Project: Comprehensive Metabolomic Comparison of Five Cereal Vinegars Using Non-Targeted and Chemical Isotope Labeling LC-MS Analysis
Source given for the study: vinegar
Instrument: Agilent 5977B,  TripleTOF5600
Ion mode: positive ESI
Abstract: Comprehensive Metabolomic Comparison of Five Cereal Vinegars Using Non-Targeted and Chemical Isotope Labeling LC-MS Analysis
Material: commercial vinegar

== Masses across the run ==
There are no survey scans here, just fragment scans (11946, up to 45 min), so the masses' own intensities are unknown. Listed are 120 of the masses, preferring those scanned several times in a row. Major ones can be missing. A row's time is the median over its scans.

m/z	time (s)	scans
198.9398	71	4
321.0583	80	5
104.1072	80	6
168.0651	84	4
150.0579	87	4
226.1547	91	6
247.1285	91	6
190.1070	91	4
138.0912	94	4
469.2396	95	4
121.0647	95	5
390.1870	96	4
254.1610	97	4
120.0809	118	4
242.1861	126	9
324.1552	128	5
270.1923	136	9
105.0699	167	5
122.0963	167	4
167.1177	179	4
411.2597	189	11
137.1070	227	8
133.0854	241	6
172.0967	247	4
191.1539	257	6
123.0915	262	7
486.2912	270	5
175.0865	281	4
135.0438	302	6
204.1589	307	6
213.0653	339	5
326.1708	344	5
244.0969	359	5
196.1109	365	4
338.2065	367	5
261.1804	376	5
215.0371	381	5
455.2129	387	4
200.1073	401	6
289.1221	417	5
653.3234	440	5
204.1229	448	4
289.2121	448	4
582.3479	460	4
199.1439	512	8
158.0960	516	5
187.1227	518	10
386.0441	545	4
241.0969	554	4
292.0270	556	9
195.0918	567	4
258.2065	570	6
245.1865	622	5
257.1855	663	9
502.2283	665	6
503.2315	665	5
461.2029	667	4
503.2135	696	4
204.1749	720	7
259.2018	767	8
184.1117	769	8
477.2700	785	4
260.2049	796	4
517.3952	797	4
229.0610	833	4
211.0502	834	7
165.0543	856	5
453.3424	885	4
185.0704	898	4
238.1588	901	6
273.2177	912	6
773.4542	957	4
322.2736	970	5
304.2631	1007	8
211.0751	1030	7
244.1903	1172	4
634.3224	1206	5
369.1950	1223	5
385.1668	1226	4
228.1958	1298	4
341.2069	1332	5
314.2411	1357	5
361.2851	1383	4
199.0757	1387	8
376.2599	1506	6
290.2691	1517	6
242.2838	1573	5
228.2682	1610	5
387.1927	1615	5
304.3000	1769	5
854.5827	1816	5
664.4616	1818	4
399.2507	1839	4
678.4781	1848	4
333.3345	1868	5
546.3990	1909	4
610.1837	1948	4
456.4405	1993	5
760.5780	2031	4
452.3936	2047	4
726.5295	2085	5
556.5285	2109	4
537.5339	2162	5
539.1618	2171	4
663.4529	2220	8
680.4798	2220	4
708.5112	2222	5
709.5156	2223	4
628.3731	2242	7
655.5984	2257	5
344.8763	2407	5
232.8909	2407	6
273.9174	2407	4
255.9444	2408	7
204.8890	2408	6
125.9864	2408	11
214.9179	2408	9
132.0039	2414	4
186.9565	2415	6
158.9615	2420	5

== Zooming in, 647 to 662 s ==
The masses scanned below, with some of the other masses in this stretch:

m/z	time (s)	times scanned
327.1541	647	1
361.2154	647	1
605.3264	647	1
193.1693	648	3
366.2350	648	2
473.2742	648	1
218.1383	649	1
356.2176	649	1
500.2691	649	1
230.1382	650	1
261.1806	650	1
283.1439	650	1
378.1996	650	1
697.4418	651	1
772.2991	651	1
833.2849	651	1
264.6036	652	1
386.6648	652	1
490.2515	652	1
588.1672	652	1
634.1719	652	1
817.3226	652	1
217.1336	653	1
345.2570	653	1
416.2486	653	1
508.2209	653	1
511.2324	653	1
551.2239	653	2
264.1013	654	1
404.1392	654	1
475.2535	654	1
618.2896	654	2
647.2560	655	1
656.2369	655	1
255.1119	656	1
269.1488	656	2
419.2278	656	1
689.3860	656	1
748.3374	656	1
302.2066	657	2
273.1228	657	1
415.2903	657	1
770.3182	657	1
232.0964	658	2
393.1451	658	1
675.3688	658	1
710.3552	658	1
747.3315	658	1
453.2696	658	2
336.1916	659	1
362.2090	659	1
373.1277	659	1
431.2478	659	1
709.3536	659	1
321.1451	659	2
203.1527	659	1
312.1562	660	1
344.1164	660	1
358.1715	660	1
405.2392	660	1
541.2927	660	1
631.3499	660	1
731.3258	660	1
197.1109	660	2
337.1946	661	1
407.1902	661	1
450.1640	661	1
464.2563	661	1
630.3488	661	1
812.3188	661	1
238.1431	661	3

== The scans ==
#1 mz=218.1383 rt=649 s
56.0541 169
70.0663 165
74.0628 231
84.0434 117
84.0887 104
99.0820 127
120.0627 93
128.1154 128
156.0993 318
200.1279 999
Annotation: Ion formula C10H20NO4+; adduct and structure open.

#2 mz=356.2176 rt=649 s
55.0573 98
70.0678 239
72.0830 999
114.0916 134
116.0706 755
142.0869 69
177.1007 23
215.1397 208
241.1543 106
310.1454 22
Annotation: Ion C17H30N3O5+, likely [M+H]+ of C17H29N3O5; structure open.

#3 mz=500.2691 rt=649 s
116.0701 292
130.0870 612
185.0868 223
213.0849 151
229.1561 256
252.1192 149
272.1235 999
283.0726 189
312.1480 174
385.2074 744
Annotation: Low-mass fragments fit 130.0870 C6H12NO2+, 116.0701 C5H10NO2+. Formula: undetermined. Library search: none.

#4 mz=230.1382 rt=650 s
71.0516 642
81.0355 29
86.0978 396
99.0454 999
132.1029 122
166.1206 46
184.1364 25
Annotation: Ion formula C11H20NO4+; adduct and structure open. Another ion of the same compound would help confirm this.
Fragment ions:
99.0454 C5H7O2+
132.1029 C6H14NO2+

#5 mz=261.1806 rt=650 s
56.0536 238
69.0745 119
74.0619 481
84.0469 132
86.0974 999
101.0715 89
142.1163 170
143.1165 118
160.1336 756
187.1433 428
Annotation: Ion C12H25N2O4+, likely [M+H]+ of C12H24N2O4; structure open. Class: Carboxylic acids and derivatives.
Possible structures for C12H24N2O4 [M+H]+ (probability):
CCOC(=O)C(NC(=O)C(N)C(C)O)C(C)CC (in silico) 0.19
not listed 0.81
Fragment ions:
86.0974 C5H12N+
101.0715 C4H9N2O+
160.1336 C8H18NO2+
187.1433 C9H19N2O2+

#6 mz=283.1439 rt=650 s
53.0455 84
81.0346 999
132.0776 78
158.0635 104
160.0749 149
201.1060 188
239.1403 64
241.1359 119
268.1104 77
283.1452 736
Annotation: Ion C17H19N2O2+, likely [M+H]+ of C17H18N2O2; structure open.
Fragment ions:
81.0346 C5H5O+
283.1452 C17H19N2O2+ (precursor)

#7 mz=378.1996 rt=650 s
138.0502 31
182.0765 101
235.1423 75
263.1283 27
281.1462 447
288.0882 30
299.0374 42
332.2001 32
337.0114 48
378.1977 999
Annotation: Ion C17H29N3NaO5+, likely [M+Na]+ of C17H29N3O5; structure open.
Fragment ions:
182.0765 C4H12N3O5+
235.1423 C11H20N2NaO2+
263.1283 C15H19O4+
281.1462 C12H22N2NaO4+
378.1977 C17H29N3NaO5+ (precursor)

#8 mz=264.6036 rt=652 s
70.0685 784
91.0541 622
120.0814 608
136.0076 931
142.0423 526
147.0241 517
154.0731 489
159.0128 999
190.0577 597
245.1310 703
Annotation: Formula: undetermined. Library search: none.

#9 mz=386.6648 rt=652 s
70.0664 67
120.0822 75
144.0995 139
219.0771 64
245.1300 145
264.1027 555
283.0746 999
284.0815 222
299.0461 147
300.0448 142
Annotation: Low-mass fragments fit 120.0822 C8H10N+, 70.0664 C4H8N+. Formula: undetermined. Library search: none.

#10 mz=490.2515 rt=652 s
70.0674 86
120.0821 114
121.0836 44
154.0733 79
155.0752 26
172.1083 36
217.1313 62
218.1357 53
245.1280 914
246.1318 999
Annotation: Ion formula C28H33N4O4+; adduct and structure open. The selected precursor is its M+1 isotope peak.

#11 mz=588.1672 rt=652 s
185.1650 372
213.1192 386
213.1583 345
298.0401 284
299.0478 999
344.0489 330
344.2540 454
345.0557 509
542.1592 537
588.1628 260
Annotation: Formula: undetermined. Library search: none.

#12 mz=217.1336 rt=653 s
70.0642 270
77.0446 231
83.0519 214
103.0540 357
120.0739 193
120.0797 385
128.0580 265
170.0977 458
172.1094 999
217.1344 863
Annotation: Ion C13H17N2O+, likely [M+H]+ of C13H16N2O; structure open.

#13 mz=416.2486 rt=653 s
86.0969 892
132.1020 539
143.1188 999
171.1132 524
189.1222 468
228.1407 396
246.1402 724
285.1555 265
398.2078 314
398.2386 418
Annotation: Tentatively CC(C)CC(NC(=O)CNC(=O)CNC(=O)C(CC(C)C)NC(=O)CN)C(=O)O or a related isomer (C18H33N5O6, [M+H]+).
Possible structures for C18H33N5O6 [M+H]+ (probability):
CC(C)CC(NC(=O)CNC(=O)CNC(=O)C(CC(C)C)NC(=O)CN)C(=O)O 0.20
not listed 0.80
Fragment ions:
86.0969 C5H12N+
132.1020 C6H14NO2+
143.1188 C7H15N2O+
171.1132 C8H15N2O2+
285.1555 C12H21N4O4+
398.2386 C18H32N5O5+

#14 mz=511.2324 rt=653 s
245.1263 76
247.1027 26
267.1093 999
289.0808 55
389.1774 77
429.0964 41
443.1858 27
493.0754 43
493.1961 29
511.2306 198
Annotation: Ion formula C28H32N4NaO4+; adduct and structure open. Another ion of the same compound would help confirm this.

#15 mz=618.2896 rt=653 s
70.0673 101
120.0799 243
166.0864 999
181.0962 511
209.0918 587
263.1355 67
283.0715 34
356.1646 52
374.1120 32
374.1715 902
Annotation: Ion C33H40N5O7+, likely [M+H]+ of C33H39N5O7; structure open.
Possible structures for C33H39N5O7 [M+H]+ (probability):
O=C1CCC(C(=O)N2CCCC2C(=O)NC(Cc2ccccc2)C(=O)N2CCCC2C(=O)NC(Cc2ccccc2)C(=O)O)N1 (in silico) 0.14
not listed 0.86
Fragment ions:
166.0864 C9H12NO2+
209.0918 C10H13N2O3+
263.1355 C9H19N4O5+
356.1646 C24H22NO2+
374.1715 C19H24N3O5+

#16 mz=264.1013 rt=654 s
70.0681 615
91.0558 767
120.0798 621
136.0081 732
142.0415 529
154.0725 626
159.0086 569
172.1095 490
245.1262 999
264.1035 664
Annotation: Formula: undetermined. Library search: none.

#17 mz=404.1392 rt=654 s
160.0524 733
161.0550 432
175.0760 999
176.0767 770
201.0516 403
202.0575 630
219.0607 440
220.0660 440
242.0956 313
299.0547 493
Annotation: Formula: undetermined. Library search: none.

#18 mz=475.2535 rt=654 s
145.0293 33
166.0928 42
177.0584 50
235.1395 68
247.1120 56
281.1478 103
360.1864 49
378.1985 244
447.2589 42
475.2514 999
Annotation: Mass differences fit CO to 447.2589. Formula: undetermined. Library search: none.

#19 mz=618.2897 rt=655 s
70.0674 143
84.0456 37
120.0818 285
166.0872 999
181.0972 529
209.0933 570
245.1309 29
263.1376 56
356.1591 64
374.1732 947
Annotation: Ion C33H40N5O7+, likely [M+H]+ of C33H39N5O7; structure open.
Possible structures for C33H39N5O7 [M+H]+ (probability):
O=C1CCC(C(=O)N2CCCC2C(=O)NC(Cc2ccccc2)C(=O)N2CCCC2C(=O)NC(Cc2ccccc2)C(=O)O)N1 (in silico) 0.14
not listed 0.86
Fragment ions:
120.0818 C8H10N+
166.0872 C9H12NO2+
181.0972 C9H13N2O2+
209.0933 C10H13N2O3+
374.1732 C19H24N3O5+

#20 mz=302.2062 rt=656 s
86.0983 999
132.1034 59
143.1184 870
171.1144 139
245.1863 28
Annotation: Ion C14H28N3O4+, likely [M+H]+ of C14H27N3O4; structure open.
Possible structures for C14H27N3O4 [M+H]+ (probability):
Gly-Ile-Ile, CCC(C)C(NC(=O)C(NC(=O)CN)C(C)CC)C(=O)O 0.17
Gly-Leu-Ile, CCC(C)C(NC(=O)C(CC(C)C)NC(=O)CN)C(=O)O 0.05
Gly-Ile-Leu, CCC(C)C(NC(=O)CN)C(=O)NC(CC(C)C)C(=O)O 0.04
not listed 0.74
Fragment ions:
132.1034 C6H14NO2+
143.1184 C7H15N2O+
171.1144 C8H15N2O2+

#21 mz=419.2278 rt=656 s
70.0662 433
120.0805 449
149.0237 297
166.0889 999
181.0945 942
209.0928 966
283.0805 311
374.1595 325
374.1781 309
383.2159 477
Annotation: Low-mass fragments fit 120.0805 C8H10N+, 70.0662 C4H8N+. Possible markers: 120.0805 (phenylalanine immonium), 70.0662 (proline immonium). Formula: undetermined. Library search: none.

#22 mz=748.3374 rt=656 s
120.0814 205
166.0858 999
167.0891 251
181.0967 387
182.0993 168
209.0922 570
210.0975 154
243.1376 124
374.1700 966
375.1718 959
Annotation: Low-mass fragments fit 120.0814 C8H10N+. Possible markers: 120.0814 (phenylalanine immonium). Formula: undetermined. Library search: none.

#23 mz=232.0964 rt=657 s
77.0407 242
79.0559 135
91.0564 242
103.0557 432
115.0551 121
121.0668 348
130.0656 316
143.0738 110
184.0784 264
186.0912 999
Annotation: Ion formula probably C13H14NO3+. The call may need more than this one scan.

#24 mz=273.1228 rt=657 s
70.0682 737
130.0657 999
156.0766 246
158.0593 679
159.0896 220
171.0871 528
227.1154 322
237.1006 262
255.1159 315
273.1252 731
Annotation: Ion formula C15H17N2O3+; adduct and structure open. Another ion of the same compound would help confirm this.

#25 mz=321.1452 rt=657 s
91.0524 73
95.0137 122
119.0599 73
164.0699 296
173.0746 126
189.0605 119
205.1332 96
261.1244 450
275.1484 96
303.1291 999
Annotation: Ion formula C16H21N2O5+; adduct and structure open. A better scan would help confirm this.

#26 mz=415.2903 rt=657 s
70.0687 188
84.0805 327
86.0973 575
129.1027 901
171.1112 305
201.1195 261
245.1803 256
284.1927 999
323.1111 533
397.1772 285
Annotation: Low-mass fragments fit 86.0973 C5H12N+, 84.0805 C5H10N+. Possible markers: 86.0973 (leucine or isoleucine immonium), 84.0805 (lysine or pipecolate immonium). Formula: undetermined. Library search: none.

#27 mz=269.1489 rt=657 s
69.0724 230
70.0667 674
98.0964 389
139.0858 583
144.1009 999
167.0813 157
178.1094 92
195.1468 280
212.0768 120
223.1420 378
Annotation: Low-mass fragments fit 98.0964 C6H12N+. Formula: undetermined. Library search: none.

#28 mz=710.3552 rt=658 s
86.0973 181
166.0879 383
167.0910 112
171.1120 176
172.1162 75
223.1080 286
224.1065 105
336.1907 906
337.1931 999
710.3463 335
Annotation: Low-mass fragments fit 166.0879 C9H12NO2+, 86.0973 C5H12N+. Possible markers: 86.0973 (leucine or isoleucine immonium). Formula: undetermined. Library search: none.

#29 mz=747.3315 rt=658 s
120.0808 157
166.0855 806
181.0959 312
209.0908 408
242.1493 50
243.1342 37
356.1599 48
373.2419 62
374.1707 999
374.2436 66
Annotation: Ion formula probably C38H47N6O10+. Another ion of the same compound would help confirm this.
Fragment ions:
120.0808 C8H10N+
374.2436 C21H32N3O3+

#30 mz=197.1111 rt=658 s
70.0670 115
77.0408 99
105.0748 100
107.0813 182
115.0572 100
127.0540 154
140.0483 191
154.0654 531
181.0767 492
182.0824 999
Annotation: Low-mass fragments fit 107.0813 C3H11N2O2+. Formula: undetermined. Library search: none.

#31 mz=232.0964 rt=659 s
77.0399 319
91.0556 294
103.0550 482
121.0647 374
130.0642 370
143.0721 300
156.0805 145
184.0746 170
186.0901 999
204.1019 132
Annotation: Ion C13H14NO3+, likely [M+H]+ of C13H13NO3; structure open.

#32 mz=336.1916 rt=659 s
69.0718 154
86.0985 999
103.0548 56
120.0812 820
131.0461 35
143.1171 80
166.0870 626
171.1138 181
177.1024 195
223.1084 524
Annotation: Ion formula C17H26N3O4+; adduct and structure open.
Fragment ions:
103.0548 C8H7+
120.0812 C8H10N+
166.0870 C9H12NO2+
171.1138 C8H15N2O2+
177.1024 C10H13N2O+
223.1084 C11H15N2O3+

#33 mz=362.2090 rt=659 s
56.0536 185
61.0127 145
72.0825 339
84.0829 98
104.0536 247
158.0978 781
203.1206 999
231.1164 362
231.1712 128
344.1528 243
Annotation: Ion C16H32N3O4S+, likely [M+H]+ of C16H31N3O4S; structure open.
Fragment ions:
104.0536 C4H10NS+
158.0978 C11H12N+
203.1206 C9H19N2OS+
231.1164 C10H19N2O2S+
231.1712 C11H23N2O3+

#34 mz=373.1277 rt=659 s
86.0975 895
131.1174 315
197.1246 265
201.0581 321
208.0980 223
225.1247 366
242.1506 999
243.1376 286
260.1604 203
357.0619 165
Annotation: Low-mass fragments fit 86.0975 C5H12N+. Possible markers: 86.0975 (leucine or isoleucine immonium). Formula: undetermined. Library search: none.

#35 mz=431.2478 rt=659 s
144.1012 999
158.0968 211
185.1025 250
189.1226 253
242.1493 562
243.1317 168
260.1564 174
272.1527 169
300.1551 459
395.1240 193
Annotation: Low-mass fragments fit 158.0968 C11H12N+. Formula: undetermined. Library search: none.

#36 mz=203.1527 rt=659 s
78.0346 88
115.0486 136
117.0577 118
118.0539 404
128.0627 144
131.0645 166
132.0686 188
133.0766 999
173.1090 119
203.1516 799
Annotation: Formula candidates: C13H19N2+, score 0.29. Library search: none.

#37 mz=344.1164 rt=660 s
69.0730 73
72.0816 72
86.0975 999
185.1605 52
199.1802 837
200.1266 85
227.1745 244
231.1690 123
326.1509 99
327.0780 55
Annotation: Low-mass fragments fit 86.0975 C5H12N+, 72.0816 C4H10N+. Possible markers: 86.0975 (leucine or isoleucine immonium). Formula: undetermined. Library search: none.

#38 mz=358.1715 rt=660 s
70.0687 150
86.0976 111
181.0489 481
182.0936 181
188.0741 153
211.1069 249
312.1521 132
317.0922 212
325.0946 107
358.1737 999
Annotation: Ion formula C17H25N3NaO4+; adduct and structure open. Another ion of the same compound would help confirm this.

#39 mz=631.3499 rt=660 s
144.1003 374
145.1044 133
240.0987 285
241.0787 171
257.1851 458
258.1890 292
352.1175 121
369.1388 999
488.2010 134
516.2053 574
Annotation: Formula: undetermined. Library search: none.

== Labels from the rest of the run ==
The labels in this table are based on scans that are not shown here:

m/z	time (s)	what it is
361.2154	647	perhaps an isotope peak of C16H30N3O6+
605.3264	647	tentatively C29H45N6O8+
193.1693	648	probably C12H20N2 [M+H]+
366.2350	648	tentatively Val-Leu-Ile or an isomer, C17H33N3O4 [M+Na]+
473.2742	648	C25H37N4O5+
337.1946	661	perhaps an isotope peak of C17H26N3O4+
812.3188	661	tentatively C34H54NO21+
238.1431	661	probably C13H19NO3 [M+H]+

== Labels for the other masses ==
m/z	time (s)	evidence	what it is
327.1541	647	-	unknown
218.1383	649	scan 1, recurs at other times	probably C10H20NO4+ (perhaps background, or a peak's tail)
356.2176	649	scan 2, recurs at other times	probably C17H29N3O5 [M+H]+ (perhaps background, or a peak's tail)
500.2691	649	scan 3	unknown
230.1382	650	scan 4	probably C11H20NO4+
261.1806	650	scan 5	probably C12H24N2O4 [M+H]+
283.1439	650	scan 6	probably C17H18N2O2 [M+H]+
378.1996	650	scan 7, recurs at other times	probably C17H29N3O5 [M+Na]+ (perhaps background, or a peak's tail)
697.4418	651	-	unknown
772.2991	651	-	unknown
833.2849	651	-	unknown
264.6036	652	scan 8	unknown
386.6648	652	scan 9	unknown
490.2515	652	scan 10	perhaps an isotope peak of C28H33N4O4+
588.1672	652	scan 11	unknown
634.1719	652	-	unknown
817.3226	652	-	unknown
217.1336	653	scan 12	probably C13H16N2O [M+H]+
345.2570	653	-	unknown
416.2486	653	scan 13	tentatively CC(C)CC(NC(=O)CNC(=O)CNC(=O)C(CC(C)C)NC(=O)CN)C(=O)O or an isomer, C18H33N5O6 [M+H]+
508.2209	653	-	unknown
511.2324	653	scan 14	probably C28H32N4NaO4+
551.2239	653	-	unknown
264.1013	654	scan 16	unknown
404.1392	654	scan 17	unknown
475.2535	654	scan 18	unknown
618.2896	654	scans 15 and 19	probably C33H39N5O7 [M+H]+
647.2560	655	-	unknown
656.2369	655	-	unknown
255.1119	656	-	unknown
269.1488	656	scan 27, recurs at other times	unknown (perhaps background, or a peak's tail)
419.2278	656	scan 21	unknown
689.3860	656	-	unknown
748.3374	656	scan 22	unknown
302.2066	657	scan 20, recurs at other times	probably C14H27N3O4 [M+H]+ (perhaps background, or a peak's tail)
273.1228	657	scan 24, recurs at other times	probably C15H17N2O3+ (perhaps background, or a peak's tail)
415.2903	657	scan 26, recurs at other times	unknown (perhaps background, or a peak's tail)
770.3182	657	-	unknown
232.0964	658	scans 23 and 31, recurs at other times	probably C13H13NO3 [M+H]+ (perhaps background, or a peak's tail)
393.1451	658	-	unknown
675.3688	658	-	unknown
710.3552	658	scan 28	unknown
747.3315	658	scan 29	tentatively C38H47N6O10+
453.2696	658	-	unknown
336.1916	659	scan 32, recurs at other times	C17H26N3O4+ (perhaps background, or a peak's tail)
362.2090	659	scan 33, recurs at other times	probably C16H31N3O4S [M+H]+ (perhaps background, or a peak's tail)
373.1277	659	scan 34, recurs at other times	unknown (perhaps background, or a peak's tail)
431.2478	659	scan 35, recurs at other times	unknown (perhaps background, or a peak's tail)
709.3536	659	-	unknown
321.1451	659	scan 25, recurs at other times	probably C16H21N2O5+ (perhaps background, or a peak's tail)
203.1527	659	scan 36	unknown
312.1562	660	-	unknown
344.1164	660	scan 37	unknown
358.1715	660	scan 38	probably C17H25N3NaO4+
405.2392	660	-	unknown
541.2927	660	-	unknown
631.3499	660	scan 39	unknown
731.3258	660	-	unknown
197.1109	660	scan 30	unknown
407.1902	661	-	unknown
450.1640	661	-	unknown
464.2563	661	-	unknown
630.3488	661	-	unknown